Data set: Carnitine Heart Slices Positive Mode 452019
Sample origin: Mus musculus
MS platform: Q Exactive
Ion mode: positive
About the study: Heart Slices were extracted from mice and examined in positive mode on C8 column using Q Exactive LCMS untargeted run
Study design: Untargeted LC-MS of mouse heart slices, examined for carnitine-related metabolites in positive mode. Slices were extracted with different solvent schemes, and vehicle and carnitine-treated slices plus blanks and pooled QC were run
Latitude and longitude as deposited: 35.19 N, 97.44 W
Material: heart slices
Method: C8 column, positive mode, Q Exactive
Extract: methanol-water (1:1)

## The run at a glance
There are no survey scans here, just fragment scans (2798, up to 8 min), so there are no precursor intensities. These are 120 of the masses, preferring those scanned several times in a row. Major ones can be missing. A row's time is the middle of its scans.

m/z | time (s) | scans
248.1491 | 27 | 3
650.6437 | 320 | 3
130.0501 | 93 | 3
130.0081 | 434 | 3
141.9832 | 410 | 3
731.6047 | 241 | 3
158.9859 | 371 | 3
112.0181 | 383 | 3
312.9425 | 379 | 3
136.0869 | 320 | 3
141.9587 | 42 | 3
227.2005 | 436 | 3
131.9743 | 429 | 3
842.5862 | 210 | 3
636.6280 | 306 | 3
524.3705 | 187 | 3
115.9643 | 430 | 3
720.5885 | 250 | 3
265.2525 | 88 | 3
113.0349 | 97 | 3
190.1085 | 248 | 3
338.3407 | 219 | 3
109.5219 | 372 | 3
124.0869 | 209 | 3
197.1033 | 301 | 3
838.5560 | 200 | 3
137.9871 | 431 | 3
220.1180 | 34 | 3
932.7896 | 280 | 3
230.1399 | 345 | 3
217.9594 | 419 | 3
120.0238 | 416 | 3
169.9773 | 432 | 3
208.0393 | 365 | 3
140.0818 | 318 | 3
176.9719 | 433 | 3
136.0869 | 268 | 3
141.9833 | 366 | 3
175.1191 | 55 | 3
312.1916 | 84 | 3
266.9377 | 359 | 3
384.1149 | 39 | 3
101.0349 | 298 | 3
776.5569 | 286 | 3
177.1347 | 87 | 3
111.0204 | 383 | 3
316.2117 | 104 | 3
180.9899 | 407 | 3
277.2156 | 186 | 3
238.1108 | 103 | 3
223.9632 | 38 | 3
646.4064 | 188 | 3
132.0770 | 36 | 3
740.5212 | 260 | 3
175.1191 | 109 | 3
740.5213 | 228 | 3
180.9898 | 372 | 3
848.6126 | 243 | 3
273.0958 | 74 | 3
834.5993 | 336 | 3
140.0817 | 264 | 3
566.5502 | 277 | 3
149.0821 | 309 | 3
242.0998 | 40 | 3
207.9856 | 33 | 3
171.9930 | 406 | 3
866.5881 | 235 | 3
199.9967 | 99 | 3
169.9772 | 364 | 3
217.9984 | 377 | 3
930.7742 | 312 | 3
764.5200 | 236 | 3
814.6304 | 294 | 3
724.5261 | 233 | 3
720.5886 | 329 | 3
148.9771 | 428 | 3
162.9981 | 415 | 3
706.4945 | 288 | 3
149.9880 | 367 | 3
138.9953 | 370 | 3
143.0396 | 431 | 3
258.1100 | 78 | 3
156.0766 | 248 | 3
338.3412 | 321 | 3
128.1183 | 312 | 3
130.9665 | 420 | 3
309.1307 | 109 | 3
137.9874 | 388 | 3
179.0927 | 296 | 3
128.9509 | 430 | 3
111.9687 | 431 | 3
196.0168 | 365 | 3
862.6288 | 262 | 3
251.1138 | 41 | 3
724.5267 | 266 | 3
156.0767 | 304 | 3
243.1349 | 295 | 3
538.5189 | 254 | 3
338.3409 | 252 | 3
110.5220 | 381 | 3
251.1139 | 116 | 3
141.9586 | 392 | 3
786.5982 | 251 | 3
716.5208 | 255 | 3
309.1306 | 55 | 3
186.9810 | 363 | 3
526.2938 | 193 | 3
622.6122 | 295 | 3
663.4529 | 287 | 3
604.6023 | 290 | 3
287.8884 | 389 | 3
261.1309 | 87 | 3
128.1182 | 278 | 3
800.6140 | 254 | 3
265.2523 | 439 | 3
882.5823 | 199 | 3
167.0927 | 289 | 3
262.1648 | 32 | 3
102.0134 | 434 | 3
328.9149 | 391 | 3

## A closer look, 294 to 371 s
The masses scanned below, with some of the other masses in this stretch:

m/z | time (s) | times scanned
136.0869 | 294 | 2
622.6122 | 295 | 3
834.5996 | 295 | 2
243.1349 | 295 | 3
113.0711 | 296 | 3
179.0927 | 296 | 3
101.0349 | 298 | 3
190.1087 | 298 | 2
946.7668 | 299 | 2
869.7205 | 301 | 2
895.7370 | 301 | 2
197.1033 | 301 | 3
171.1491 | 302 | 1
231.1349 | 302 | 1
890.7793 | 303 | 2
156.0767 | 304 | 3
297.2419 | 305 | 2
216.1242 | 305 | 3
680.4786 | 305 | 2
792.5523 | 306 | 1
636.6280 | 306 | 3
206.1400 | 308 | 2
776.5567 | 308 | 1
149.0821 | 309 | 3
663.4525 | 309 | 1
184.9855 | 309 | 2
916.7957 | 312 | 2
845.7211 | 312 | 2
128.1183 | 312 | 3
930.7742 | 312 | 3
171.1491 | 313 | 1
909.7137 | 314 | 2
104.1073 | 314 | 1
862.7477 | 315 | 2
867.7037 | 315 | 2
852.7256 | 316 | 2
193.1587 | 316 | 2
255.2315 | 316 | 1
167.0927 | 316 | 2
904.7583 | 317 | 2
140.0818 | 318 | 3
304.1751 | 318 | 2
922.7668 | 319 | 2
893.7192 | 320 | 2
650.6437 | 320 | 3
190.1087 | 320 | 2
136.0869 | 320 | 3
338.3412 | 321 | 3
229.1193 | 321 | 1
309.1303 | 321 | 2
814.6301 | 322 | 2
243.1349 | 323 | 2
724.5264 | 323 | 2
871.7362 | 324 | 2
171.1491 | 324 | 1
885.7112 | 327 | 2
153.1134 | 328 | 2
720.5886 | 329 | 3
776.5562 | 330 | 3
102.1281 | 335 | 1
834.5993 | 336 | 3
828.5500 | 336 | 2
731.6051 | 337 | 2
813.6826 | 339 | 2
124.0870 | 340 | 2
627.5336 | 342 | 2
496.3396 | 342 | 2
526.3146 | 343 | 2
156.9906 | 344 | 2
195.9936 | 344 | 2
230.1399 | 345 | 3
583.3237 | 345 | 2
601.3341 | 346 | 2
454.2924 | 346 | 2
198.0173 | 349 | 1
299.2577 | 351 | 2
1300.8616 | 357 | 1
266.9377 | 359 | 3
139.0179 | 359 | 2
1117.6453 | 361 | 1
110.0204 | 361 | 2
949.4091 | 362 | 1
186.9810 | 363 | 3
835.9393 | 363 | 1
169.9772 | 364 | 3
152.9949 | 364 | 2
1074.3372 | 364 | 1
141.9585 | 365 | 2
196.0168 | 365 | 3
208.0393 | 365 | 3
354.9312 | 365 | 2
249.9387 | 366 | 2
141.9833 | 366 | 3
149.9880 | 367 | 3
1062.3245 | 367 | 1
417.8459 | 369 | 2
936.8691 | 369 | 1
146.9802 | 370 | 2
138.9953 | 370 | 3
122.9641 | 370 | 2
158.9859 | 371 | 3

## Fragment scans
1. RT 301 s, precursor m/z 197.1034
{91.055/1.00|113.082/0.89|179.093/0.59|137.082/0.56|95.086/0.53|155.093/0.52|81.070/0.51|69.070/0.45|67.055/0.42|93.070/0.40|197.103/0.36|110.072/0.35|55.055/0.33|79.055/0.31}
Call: Likely formula C8H12N4O2 ([M+H]+, ion C8H13N4O2+). This scan alone may not settle the call.
Assigned peaks:
55.055 C4H7+ (loss of C4H6N4O2)
67.055 C5H7+ (loss of C3H6N4O2)
69.070 C5H9+ (loss of C3H4N4O2)
79.055 C6H7+ (loss of C2H6N4O2)
81.070 C6H9+ (loss of C2H4N4O2)
110.072 C5H8N3+ (loss of C3H5NO2)
113.082 C4H9N4+ (loss of C4H4O2)
137.082 C6H9N4+ (loss of C2H4O2)
155.093 C6H11N4O+ (loss of C2H2O)
179.093 C8H11N4O+ (loss of H2O)
197.103 C8H13N4O2+ precursor

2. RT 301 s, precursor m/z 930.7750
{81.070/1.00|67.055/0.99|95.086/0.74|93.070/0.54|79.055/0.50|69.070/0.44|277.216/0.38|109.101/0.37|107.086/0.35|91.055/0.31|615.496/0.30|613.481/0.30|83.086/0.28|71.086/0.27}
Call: Best ion formula, uncertain: C57H104NO8+.
Assigned peaks:
67.055 C5H7+
69.070 C5H9+
71.086 C5H11+
79.055 C6H7+
81.070 C6H9+
83.086 C6H11+
91.055 C7H7+
93.070 C7H9+
95.086 C7H11+
107.086 C8H11+
109.101 C8H13+
277.216 C18H29O2+

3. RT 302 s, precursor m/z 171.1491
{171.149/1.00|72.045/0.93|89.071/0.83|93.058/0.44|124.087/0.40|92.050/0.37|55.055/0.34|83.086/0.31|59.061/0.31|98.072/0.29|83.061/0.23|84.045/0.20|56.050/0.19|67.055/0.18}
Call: Likely formula C9H18N2O ([M+H]+, ion C9H19N2O+).
Assigned peaks:
55.055 C4H7+ (loss of C5H12N2O)
56.050 C3H6N+ (loss of C6H13NO)
59.061 C2H7N2+ (loss of C7H12O)
67.055 C5H7+ (loss of C4H12N2O)
72.045 C3H6NO+ (loss of C6H13N)
83.061 C4H7N2+ (loss of C5H12O)
83.086 C6H11+ (loss of C3H8N2O)
84.045 C4H6NO+ (loss of C5H13N)
89.071 C3H9N2O+ (loss of C6H10)
92.050 C6H6N+
93.058 C6H7N+•
171.149 C9H19N2O+ precursor

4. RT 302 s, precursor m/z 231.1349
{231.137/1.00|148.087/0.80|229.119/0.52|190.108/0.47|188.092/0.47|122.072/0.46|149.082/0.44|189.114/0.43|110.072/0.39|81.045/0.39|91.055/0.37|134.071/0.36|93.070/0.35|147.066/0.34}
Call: Best ion formula, uncertain: C11H15N6+. This ion alone may not settle the call.
Assigned peaks:
81.045 C4H5N2+ (loss of C7H10N4)
91.055 C7H7+ (loss of C4H8N6)
93.070 C7H9+ (loss of C4H6N6)
110.072 C5H8N3+ (loss of C6H7N3)
122.072 C6H8N3+ (loss of C5H7N3)
134.071 C7H8N3+ (loss of C4H7N3)
147.066 C7H7N4+ (loss of C4H8N2)
148.087 C8H10N3+ (loss of C3H5N3)
149.082 C7H9N4+ (loss of C4H6N2)
189.114 C10H13N4+ (loss of CH2N2)
190.108 C9H12N5+ (loss of C2H3N)
231.137 C11H15N6+ precursor

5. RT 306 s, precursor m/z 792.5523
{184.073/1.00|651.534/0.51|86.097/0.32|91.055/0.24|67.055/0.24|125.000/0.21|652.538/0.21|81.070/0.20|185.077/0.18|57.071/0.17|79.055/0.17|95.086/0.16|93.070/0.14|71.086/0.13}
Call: Best ion formula, uncertain: C45H79NO8P+. Class: Glycerophospholipids.
Assigned peaks:
57.071 C4H9+
67.055 C5H7+
71.086 C5H11+
79.055 C6H7+
81.070 C6H9+
86.097 C5H12N+
91.055 C7H7+
93.070 C7H9+
95.086 C7H11+
125.000 C2H6O4P+

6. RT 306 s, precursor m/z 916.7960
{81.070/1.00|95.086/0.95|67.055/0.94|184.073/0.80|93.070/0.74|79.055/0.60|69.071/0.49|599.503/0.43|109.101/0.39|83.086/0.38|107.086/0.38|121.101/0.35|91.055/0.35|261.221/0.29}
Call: By mass alone: 121.101 C9H13+, 109.101 C8H13+, 107.086 C8H11+, 95.086 C7H11+, 93.070 C7H9+, 91.055 C7H7+, 83.086 C6H11+, 81.070 C6H9+, 79.055 C6H7+, 69.071 C5H9+, 67.055 C5H7+. Often a marker: 91.055 (benzyl or tropylium); isomers are possible.

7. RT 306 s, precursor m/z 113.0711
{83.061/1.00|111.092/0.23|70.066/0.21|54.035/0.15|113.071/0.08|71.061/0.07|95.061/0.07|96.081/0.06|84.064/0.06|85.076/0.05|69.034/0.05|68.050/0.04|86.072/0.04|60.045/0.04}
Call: Likely formula C5H8N2O ([M+H]+, ion C5H9N2O+).
Assigned peaks:
54.035 C3H4N+ (loss of C2H5NO)
60.045 C2H6NO+ (loss of C3H3N)
68.050 C4H6N+ (loss of CH3NO)
69.034 C4H5O+ (loss of CH4N2)
70.066 C4H8N+ (loss of HNCO)
71.061 C3H7N2+ (loss of C2H2O)
83.061 C4H7N2+ (loss of CH2O)
85.076 C4H9N2+ (loss of CO)
95.061 C5H7N2+ (loss of H2O)
113.071 C5H9N2O+ precursor
Possible structures for C5H8N2O [M+H]+ (probability):
2H-pyrimidin-1-ylmethanol, OCN1C=CC=NC1 (5%)
3-(2-oxoethylamino)propanenitrile, N#CCCNCC=O (5%)
not listed (90%)

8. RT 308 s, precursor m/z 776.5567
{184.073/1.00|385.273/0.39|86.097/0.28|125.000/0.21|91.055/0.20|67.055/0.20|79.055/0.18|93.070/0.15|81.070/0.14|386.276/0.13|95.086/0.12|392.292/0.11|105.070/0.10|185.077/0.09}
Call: Best ion formula, uncertain: C45H79NO7P+. Class: Glycerophospholipids.
Assigned peaks:
67.055 C5H7+
79.055 C6H7+
81.070 C6H9+
86.097 C5H12N+
91.055 C7H7+
93.070 C7H9+
95.086 C7H11+
105.070 C8H9+
125.000 C2H6O4P+
392.292 C20H43NO4P+

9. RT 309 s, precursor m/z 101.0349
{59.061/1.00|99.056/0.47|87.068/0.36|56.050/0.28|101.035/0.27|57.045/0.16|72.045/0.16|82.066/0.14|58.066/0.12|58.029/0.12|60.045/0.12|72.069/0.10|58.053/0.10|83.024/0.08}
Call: Likely formula C3H4N2O2 ([M+H]+, ion C3H5N2O2+). Some main peaks are unassigned, so the spectrum may be mixed.

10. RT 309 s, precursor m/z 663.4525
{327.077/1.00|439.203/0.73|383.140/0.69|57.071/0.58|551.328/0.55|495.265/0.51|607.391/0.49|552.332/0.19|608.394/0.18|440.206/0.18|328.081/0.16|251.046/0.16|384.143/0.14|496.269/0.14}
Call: C42H63O4P, [M+H]+: Tris(2,4-di-tert-butylphenyl)phosphate or an isomer (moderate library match). CC(C)(C)c1ccc(OP(=O)(Oc2ccc(C(C)(C)C)cc2C(C)(C)C)Oc2ccc(C(C)(C)C)cc2C(C)(C)C)c(C(C)(C)C)c1. Compound class: Organic acids and derivatives / Organic phosphoric acids and derivatives.
Assigned peaks:
327.077 C18H16O4P+
383.140 C22H24O4P+
439.203 C26H32O4P+
495.265 C30H40O4P+ (loss of C12H24)
551.328 C34H48O4P+ (loss of C8H16)
607.391 C38H56O4P+ (loss of C4H8)

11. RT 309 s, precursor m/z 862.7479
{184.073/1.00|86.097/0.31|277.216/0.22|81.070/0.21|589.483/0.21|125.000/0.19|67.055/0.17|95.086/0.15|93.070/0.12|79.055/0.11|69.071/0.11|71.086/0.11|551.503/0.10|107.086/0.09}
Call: By mass alone: 107.086 C8H11+, 95.086 C7H11+, 93.070 C7H9+, 86.097 C5H12N+, 81.070 C6H9+, 79.055 C6H7+, 71.086 C5H11+, 69.071 C5H9+, 67.055 C5H7+.

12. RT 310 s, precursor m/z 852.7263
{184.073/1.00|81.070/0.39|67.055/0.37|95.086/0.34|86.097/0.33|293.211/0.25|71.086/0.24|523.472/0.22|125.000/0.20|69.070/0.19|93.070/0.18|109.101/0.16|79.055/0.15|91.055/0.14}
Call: By mass alone: 109.101 C8H13+, 95.086 C7H11+, 93.070 C7H9+, 91.055 C7H7+, 86.097 C5H12N+, 81.070 C6H9+, 79.055 C6H7+, 71.086 C5H11+, 69.070 C5H9+, 67.055 C5H7+.

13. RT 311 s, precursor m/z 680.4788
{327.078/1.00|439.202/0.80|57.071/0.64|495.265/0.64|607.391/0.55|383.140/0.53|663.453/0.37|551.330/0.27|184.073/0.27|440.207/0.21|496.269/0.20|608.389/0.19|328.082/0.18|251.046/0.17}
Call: Appears at about the same time as scan 10, and together they fit one molecule, C42H63O4P, as [M+H]+ there and [M+NH4]+ here. That would make the ion C42H67NO4P+.
Assigned peaks:
57.071 C4H9+
327.078 C18H16O4P+
383.140 C22H24O4P+
439.202 C26H32O4P+
495.265 C30H40O4P+ (loss of C12H27N)
551.330 C34H48O4P+ (loss of C8H19N)
607.391 C38H56O4P+ (loss of C4H11N)
608.389 C37H55NO4P+ (loss of C5H12)
663.453 C42H64O4P+ (loss of NH3)

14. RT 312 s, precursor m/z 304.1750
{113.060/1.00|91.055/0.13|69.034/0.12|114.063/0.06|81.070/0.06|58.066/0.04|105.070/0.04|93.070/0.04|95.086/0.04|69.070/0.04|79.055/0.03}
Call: Likely C=C(C)C(=O)OCCOCCOCCOC(=O)C(=C)C (C14H22O6, [M+NH4]+). Class: Carboxylic acids and derivatives.
Assigned peaks:
69.034 C4H5O+ (piece *C(=O)C(=C)C)
81.070 C6H9+
91.055 C7H7+
105.070 C8H9+
113.060 C6H9O2+ (piece *CCOC(=O)C(=C)C)
Possible structures for C14H22O6 [M+NH4]+ (probability):
C=C(C)C(=O)OCCOCCOCCOC(=O)C(=C)C (73%)
not listed (27%)

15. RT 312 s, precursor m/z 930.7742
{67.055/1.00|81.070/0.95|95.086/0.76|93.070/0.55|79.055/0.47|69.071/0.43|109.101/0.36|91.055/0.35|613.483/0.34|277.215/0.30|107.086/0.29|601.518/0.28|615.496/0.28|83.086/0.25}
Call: Best ion formula, uncertain: C57H104NO8+.
Assigned peaks:
67.055 C5H7+
69.071 C5H9+
79.055 C6H7+
81.070 C6H9+
83.086 C6H11+
91.055 C7H7+
93.070 C7H9+
95.086 C7H11+
107.086 C8H11+
109.101 C8H13+
601.518 C39H69O4+
613.483 C39H65O5+

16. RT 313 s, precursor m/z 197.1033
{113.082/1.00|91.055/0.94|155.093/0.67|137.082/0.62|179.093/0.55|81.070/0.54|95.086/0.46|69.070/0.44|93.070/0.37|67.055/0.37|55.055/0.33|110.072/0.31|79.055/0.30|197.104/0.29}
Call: Likely formula C8H12N4O2 ([M+H]+, ion C8H13N4O2+). This scan alone may not settle the call.
Assigned peaks:
55.055 C4H7+ (loss of C4H6N4O2)
67.055 C5H7+ (loss of C3H6N4O2)
69.070 C5H9+ (loss of C3H4N4O2)
79.055 C6H7+ (loss of C2H6N4O2)
81.070 C6H9+ (loss of C2H4N4O2)
110.072 C5H8N3+ (loss of C3H5NO2)
113.082 C4H9N4+ (loss of C4H4O2)
137.082 C6H9N4+ (loss of C2H4O2)
155.093 C6H11N4O+ (loss of C2H2O)
179.093 C8H11N4O+ (loss of H2O)
197.104 C8H13N4O2+ precursor

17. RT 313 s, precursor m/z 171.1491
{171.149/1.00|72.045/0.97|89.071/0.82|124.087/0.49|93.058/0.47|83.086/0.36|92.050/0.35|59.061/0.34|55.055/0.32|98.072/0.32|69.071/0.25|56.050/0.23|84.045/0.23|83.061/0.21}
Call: Likely formula C9H18N2O ([M+H]+, ion C9H19N2O+).
Assigned peaks:
55.055 C4H7+ (loss of C5H12N2O)
56.050 C3H6N+ (loss of C6H13NO)
59.061 C2H7N2+ (loss of C7H12O)
69.071 C5H9+ (loss of C4H10N2O)
72.045 C3H6NO+ (loss of C6H13N)
83.061 C4H7N2+ (loss of C5H12O)
83.086 C6H11+ (loss of C3H8N2O)
84.045 C4H6NO+ (loss of C5H13N)
89.071 C3H9N2O+ (loss of C6H10)
92.050 C6H6N+
93.058 C6H7N+•
171.149 C9H19N2O+ precursor

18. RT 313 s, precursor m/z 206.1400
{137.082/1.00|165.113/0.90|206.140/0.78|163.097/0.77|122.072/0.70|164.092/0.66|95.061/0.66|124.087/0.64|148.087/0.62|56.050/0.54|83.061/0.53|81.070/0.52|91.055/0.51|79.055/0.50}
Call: The ion is C10H16N5+. This scan alone may not settle the call.
Assigned peaks:
56.050 C3H6N+ (loss of C7H10N4)
79.055 C6H7+ (loss of C4H9N5)
81.070 C6H9+ (loss of C4H7N5)
83.061 C4H7N2+ (loss of C6H9N3)
91.055 C7H7+ (loss of C3H9N5)
95.061 C5H7N2+ (loss of C5H9N3)
122.072 C6H8N3+ (loss of C4H8N2)
124.087 C6H10N3+ (loss of C4H6N2)
137.082 C6H9N4+ (loss of C4H7N)
148.087 C8H10N3+ (loss of C2H6N2)
163.097 C8H11N4+ (loss of C2H5N)
165.113 C8H13N4+ (loss of C2H3N)
206.140 C10H16N5+ precursor

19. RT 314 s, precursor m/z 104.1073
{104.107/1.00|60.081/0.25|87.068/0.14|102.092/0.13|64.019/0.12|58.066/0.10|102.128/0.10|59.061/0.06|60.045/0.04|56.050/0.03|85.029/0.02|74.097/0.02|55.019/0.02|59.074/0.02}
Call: Best ion formula, uncertain: C5H14NO+. Possibly formed in the source.

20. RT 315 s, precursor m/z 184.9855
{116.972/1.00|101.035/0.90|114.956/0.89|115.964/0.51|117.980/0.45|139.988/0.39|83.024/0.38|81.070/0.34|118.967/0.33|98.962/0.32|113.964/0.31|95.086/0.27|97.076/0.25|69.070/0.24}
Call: Reads as inorganic or metal-containing ion. This scan alone may not settle the call.

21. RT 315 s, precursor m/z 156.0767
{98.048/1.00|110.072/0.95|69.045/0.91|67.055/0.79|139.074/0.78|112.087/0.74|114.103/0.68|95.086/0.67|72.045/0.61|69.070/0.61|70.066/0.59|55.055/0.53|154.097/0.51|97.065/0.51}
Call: Likely formula C6H9N3O2 ([M+H]+, ion C6H10N3O2+).
Assigned peaks:
55.055 C4H7+ (loss of C2H3N3O2)
67.055 C5H7+ (loss of CH3N3O2)
69.045 C3H5N2+ (loss of C3H5NO2)
69.070 C5H9+ (loss of CHN3O2)
70.066 C4H8N+ (loss of C2H2N2O2)
72.045 C3H6NO+ (loss of C3H4N2O)
110.072 C5H8N3+ (loss of CH2O2)
112.087 C5H10N3+ (loss of CO2)
139.074 C6H9N3O+•

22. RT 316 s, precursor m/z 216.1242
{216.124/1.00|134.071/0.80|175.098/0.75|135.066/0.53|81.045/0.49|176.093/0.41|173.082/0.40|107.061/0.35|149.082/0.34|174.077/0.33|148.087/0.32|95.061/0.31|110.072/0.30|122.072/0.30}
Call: The ion is C11H14N5+. This scan alone may not settle the call.
Assigned peaks:
81.045 C4H5N2+ (loss of C7H9N3)
95.061 C5H7N2+ (loss of C6H7N3)
107.061 C6H7N2+ (loss of C5H7N3)
110.072 C5H8N3+ (loss of C6H6N2)
122.072 C6H8N3+ (loss of C5H6N2)
134.071 C7H8N3+ (loss of C4H6N2)
135.066 C6H7N4+ (loss of C5H7N)
148.087 C8H10N3+ (loss of C3H4N2)
149.082 C7H9N4+ (loss of C4H5N)
173.082 C9H9N4+ (loss of C2H5N)
174.077 C8H8N5+ (loss of C3H6)
175.098 C9H11N4+ (loss of C2H3N)
176.093 C8H10N5+ (loss of C3H4)
216.124 C11H14N5+ precursor

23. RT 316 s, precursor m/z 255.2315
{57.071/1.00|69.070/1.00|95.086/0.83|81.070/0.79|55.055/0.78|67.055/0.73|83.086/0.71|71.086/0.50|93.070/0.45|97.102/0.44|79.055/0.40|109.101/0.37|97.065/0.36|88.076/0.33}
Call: Likely formula C16H30O2 ([M+H]+, ion C16H31O2+).
Assigned peaks:
55.055 C4H7+
57.071 C4H9+ (loss of C12H22O2)
67.055 C5H7+ (loss of C11H24O2)
69.070 C5H9+ (loss of C11H22O2)
71.086 C5H11+ (loss of C11H20O2)
79.055 C6H7+
81.070 C6H9+ (loss of C10H22O2)
83.086 C6H11+ (loss of C10H20O2)
93.070 C7H9+
95.086 C7H11+ (loss of C9H20O2)
97.065 C6H9O+ (loss of C10H22O)
97.102 C7H13+ (loss of C9H18O2)
109.101 C8H13+ (loss of C8H18O2)

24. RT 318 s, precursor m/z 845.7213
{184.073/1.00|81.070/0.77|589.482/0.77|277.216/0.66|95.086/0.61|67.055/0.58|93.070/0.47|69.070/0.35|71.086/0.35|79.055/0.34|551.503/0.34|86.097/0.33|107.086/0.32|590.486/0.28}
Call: By mass alone: 107.086 C8H11+, 95.086 C7H11+, 93.070 C7H9+, 86.097 C5H12N+, 81.070 C6H9+, 79.055 C6H7+, 71.086 C5H11+, 69.070 C5H9+, 67.055 C5H7+.

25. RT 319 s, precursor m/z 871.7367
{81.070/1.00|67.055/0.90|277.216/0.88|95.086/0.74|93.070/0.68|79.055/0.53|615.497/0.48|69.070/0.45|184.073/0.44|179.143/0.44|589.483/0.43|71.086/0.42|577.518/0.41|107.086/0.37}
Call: By mass alone: 107.086 C8H11+, 95.086 C7H11+, 93.070 C7H9+, 81.070 C6H9+, 79.055 C6H7+, 71.086 C5H11+, 69.070 C5H9+, 67.055 C5H7+.

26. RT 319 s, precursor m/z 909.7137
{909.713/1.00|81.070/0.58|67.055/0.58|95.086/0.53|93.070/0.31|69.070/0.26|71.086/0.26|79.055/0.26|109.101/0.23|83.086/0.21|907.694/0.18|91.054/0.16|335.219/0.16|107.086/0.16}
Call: Best ion formula, uncertain: C55H98NaO8+.
Assigned peaks:
67.055 C5H7+
69.070 C5H9+
71.086 C5H11+
79.055 C6H7+
81.070 C6H9+
83.086 C6H11+
91.054 C7H7+
93.070 C7H9+
95.086 C7H11+
107.086 C8H11+
109.101 C8H13+
335.219 C18H32NaO4+
909.713 C55H98NaO8+ precursor

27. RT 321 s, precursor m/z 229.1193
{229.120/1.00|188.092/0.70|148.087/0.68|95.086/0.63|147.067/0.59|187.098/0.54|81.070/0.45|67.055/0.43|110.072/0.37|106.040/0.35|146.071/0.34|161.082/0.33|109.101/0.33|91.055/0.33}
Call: Best ion formula, uncertain: C13H18NaO2+. This ion alone may not settle the call.
Assigned peaks:
67.055 C5H7+ (loss of C8H11NaO2)
81.070 C6H9+ (loss of C7H9NaO2)
91.055 C7H7+ (loss of C6H11NaO2)
95.086 C7H11+ (loss of C6H7NaO2)
109.101 C8H13+ (loss of C5H5NaO2)
229.120 C13H18NaO2+ precursor

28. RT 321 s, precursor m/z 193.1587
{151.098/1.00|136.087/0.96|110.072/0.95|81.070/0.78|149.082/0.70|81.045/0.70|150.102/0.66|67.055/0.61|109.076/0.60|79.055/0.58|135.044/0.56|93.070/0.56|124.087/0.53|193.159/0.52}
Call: By mass alone: 150.102 C8H12N3+, 136.087 C7H10N3+, 124.087 C6H10N3+, 93.070 C7H9+, 81.070 C6H9+, 79.055 C6H7+, 67.055 C5H7+.

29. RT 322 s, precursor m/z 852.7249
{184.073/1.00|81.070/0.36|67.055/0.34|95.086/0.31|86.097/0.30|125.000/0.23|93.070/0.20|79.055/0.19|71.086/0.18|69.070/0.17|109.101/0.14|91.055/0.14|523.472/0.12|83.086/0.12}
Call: By mass alone: 109.101 C8H13+, 95.086 C7H11+, 93.070 C7H9+, 91.055 C7H7+, 86.097 C5H12N+, 83.086 C6H11+, 81.070 C6H9+, 79.055 C6H7+, 71.086 C5H11+, 69.070 C5H9+, 67.055 C5H7+.

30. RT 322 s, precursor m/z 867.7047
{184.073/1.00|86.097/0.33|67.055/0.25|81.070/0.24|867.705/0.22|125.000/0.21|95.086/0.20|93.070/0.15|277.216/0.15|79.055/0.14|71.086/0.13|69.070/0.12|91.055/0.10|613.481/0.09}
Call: By mass alone: 95.086 C7H11+, 93.070 C7H9+, 91.055 C7H7+, 86.097 C5H12N+, 81.070 C6H9+, 79.055 C6H7+, 71.086 C5H11+, 69.070 C5H9+, 67.055 C5H7+.

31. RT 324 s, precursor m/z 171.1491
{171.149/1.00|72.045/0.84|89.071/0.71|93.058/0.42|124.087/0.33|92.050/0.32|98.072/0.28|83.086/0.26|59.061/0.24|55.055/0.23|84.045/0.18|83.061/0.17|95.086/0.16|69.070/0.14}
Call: Likely formula C9H18N2O ([M+H]+, ion C9H19N2O+).
Assigned peaks:
55.055 C4H7+ (loss of C5H12N2O)
59.061 C2H7N2+ (loss of C7H12O)
69.070 C5H9+ (loss of C4H10N2O)
72.045 C3H6NO+ (loss of C6H13N)
83.061 C4H7N2+ (loss of C5H12O)
83.086 C6H11+ (loss of C3H8N2O)
84.045 C4H6NO+ (loss of C5H13N)
89.071 C3H9N2O+ (loss of C6H10)
92.050 C6H6N+
93.058 C6H7N+•
95.086 C7H11+ (loss of C2H8N2O)
171.149 C9H19N2O+ precursor

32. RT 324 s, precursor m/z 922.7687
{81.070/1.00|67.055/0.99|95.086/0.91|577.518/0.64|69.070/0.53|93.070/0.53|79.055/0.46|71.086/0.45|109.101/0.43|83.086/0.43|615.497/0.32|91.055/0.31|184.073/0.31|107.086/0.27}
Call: By mass alone: 109.101 C8H13+, 107.086 C8H11+, 95.086 C7H11+, 93.070 C7H9+, 91.055 C7H7+, 83.086 C6H11+, 81.070 C6H9+, 79.055 C6H7+, 71.086 C5H11+, 69.070 C5H9+, 67.055 C5H7+. Often a marker: 91.055 (benzyl or tropylium); isomers are possible.

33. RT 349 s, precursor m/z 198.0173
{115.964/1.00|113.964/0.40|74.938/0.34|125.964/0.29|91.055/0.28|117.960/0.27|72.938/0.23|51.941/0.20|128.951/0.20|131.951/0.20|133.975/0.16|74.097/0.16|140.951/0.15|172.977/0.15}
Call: Reads as inorganic or metal-containing ion.

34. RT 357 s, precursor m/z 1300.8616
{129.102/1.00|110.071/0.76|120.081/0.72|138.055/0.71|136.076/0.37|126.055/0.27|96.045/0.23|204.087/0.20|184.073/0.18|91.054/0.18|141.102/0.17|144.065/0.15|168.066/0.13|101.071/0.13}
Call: By mass alone: 144.065 C6H10NO3+, 120.081 C8H10N+, 110.071 C5H8N3+, 101.071 C4H9N2O+, 96.045 C5H6NO+, 91.054 C7H7+. Often a marker: 120.081 (phenylalanine immonium), 110.071 (histidine immonium), 91.054 (benzyl or tropylium); isomers are possible.

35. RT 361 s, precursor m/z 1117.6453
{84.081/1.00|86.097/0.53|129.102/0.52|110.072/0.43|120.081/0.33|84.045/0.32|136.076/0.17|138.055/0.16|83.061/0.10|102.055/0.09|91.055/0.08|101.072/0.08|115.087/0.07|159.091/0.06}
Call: By mass alone: 159.091 C10H11N2+, 120.081 C8H10N+, 115.087 C5H11N2O+, 110.072 C5H8N3+, 102.055 C4H8NO2+, 101.072 C4H9N2O+, 91.055 C7H7+, 86.097 C5H12N+, 84.081 C5H10N+, 84.045 C4H6NO+, 83.061 C4H7N2+. Often a marker: 120.081 (phenylalanine immonium), 110.072 (histidine immonium), 84.081 (lysine or pipecolate immonium); isomers are possible.

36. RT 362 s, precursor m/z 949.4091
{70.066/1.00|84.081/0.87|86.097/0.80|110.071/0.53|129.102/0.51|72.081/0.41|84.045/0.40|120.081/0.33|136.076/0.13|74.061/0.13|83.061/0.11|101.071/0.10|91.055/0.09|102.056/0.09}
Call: By mass alone: 120.081 C8H10N+, 110.071 C5H8N3+, 102.056 C4H8NO2+, 101.071 C4H9N2O+, 91.055 C7H7+, 86.097 C5H12N+, 84.081 C5H10N+, 84.045 C4H6NO+, 83.061 C4H7N2+, 74.061 C3H8NO+, 72.081 C4H10N+, 70.066 C4H8N+. Often a marker: 120.081 (phenylalanine immonium), 110.071 (histidine immonium), 84.081 (lysine or pipecolate immonium); isomers are possible.

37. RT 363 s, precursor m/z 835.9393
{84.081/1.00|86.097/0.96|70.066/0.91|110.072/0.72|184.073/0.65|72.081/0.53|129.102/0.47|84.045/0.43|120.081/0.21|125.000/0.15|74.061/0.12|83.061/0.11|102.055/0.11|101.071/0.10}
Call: By mass alone: 120.081 C8H10N+, 110.072 C5H8N3+, 102.055 C4H8NO2+, 101.071 C4H9N2O+, 86.097 C5H12N+, 84.081 C5H10N+, 84.045 C4H6NO+, 83.061 C4H7N2+, 74.061 C3H8NO+, 72.081 C4H10N+, 70.066 C4H8N+. Often a marker: 120.081 (phenylalanine immonium), 110.072 (histidine immonium), 84.081 (lysine or pipecolate immonium); isomers are possible.

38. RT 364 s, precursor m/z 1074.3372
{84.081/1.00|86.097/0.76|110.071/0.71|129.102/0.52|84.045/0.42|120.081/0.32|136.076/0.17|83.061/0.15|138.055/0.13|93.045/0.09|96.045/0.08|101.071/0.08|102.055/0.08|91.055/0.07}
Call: By mass alone: 120.081 C8H10N+, 110.071 C5H8N3+, 102.055 C4H8NO2+, 101.071 C4H9N2O+, 96.045 C5H6NO+, 93.045 C5H5N2+, 91.055 C7H7+, 86.097 C5H12N+, 84.081 C5H10N+, 84.045 C4H6NO+, 83.061 C4H7N2+. Often a marker: 120.081 (phenylalanine immonium), 110.071 (histidine immonium), 84.081 (lysine or pipecolate immonium); isomers are possible.

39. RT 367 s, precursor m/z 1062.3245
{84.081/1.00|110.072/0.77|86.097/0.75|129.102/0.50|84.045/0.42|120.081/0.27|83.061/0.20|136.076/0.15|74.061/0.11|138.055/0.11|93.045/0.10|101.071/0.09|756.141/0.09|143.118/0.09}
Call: By mass alone: 120.081 C8H10N+, 110.072 C5H8N3+, 101.071 C4H9N2O+, 93.045 C5H5N2+, 86.097 C5H12N+, 84.081 C5H10N+, 84.045 C4H6NO+, 83.061 C4H7N2+, 74.061 C3H8NO+. Often a marker: 120.081 (phenylalanine immonium), 110.072 (histidine immonium), 86.097 (leucine or isoleucine immonium); isomers are possible.

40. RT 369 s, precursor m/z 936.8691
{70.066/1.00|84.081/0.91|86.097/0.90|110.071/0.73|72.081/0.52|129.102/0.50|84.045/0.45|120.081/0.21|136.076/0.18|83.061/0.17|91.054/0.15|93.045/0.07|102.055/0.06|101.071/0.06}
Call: By mass alone: 120.081 C8H10N+, 110.071 C5H8N3+, 102.055 C4H8NO2+, 101.071 C4H9N2O+, 93.045 C5H5N2+, 91.054 C7H7+, 86.097 C5H12N+, 84.081 C5H10N+, 84.045 C4H6NO+, 83.061 C4H7N2+, 72.081 C4H10N+, 70.066 C4H8N+. Often a marker: 120.081 (phenylalanine immonium), 110.071 (histidine immonium), 84.081 (lysine or pipecolate immonium); isomers are possible.

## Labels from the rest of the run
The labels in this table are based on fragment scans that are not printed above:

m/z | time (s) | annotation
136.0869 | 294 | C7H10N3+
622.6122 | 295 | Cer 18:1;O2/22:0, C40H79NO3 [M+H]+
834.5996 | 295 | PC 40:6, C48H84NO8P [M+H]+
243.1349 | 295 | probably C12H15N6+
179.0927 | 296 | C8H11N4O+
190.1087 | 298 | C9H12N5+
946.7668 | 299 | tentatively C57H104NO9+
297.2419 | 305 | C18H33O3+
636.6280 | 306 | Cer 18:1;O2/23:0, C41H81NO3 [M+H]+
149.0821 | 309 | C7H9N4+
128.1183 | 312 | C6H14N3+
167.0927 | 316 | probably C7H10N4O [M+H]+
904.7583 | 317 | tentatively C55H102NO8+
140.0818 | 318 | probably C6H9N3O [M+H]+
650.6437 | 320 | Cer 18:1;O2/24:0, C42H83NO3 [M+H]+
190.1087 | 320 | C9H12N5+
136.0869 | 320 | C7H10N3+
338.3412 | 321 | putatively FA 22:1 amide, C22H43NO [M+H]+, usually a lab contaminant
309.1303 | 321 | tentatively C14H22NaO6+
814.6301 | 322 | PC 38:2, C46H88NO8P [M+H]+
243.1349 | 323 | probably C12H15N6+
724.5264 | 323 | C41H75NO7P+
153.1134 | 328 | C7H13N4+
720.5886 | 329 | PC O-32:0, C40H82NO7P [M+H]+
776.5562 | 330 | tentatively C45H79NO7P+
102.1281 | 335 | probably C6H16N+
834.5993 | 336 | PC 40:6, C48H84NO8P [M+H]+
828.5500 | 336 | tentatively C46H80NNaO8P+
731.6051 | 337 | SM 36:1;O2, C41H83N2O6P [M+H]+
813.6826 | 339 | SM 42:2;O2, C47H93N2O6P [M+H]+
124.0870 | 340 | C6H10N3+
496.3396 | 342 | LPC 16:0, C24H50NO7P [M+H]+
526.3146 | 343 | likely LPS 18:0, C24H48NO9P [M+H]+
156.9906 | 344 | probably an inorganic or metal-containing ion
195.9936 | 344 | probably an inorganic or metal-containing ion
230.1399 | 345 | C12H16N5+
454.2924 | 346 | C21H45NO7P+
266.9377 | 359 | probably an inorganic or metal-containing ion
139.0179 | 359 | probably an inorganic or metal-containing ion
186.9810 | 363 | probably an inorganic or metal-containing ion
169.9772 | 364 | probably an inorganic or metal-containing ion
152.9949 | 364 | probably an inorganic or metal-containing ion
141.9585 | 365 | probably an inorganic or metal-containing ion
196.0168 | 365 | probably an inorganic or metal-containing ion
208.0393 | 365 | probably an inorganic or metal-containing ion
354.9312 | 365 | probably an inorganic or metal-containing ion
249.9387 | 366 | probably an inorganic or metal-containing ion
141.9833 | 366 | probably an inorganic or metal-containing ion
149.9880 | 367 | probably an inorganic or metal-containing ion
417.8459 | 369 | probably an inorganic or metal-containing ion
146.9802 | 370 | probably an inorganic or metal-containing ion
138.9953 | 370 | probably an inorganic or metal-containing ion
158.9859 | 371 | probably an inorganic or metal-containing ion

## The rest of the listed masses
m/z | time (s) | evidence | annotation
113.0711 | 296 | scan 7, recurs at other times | probably C5H8N2O [M+H]+ (perhaps background, or a peak's tail)
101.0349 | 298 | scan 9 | probably C3H4N2O2 [M+H]+ (the spectrum may be mixed)
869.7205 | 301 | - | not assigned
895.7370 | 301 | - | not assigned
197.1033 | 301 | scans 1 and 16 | probably C8H12N4O2 [M+H]+
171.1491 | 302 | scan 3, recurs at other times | probably C9H18N2O [M+H]+ (perhaps background, or a peak's tail)
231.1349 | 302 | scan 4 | tentatively C11H15N6+
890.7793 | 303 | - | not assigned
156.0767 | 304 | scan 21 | probably C6H9N3O2 [M+H]+
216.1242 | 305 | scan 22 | probably C11H14N5+
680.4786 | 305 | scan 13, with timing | probably [M+NH4]+ of the molecule that gives 663.4525 (tentatively Tris(2,4-di-tert-butylphenyl)phosphate or an isomer), usually a lab contaminant
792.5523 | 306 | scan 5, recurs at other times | tentatively C45H79NO8P+ (perhaps background, or a peak's tail)
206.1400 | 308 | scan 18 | probably C10H16N5+
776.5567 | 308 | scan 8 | tentatively C45H79NO7P+
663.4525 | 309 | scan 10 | tentatively Tris(2,4-di-tert-butylphenyl)phosphate or an isomer, C42H63O4P [M+H]+, usually a lab contaminant
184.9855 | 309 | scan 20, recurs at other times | probably an inorganic or metal-containing ion (perhaps background, or a peak's tail)
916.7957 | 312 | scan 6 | not assigned
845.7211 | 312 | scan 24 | not assigned
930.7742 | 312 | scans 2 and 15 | tentatively C57H104NO8+
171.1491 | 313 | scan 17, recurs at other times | probably C9H18N2O [M+H]+ (perhaps background, or a peak's tail)
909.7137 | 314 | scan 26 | tentatively C55H98NaO8+
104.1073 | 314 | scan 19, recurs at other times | tentatively C5H14NO+ (perhaps background, or a peak's tail)
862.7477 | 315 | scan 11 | not assigned
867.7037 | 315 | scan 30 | not assigned
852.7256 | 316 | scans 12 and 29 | not assigned
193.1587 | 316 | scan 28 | not assigned
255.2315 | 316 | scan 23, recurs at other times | probably C16H30O2 [M+H]+ (perhaps background, or a peak's tail)
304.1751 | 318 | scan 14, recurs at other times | likely C=C(C)C(=O)OCCOCCOCCOC(=O)C(=C)C, C14H22O6 [M+NH4]+, usually a lab contaminant (perhaps background, or a peak's tail)
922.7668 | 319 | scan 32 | not assigned
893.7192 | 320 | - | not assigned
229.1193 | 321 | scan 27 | tentatively C13H18NaO2+
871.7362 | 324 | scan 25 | not assigned
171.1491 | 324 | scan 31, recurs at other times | probably C9H18N2O [M+H]+ (perhaps background, or a peak's tail)
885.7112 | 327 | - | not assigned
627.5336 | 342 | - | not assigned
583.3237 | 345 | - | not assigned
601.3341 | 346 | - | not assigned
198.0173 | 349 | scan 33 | probably an inorganic or metal-containing ion
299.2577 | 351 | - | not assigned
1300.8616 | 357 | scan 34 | not assigned
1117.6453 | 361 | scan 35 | not assigned
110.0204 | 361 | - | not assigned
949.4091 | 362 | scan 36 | not assigned
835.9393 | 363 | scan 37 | not assigned
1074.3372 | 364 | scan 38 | not assigned
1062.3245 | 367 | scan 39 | not assigned
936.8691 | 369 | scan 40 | not assigned
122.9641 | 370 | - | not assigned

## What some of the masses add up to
- At 309 s, 2 masses probably come from one molecule, tentatively Tris(2,4-di-tert-butylphenyl)phosphate or an isomer (C42H63O4P), usually a lab contaminant: 663.4525 [M+H]+ and 680.4786 [M+NH4]+.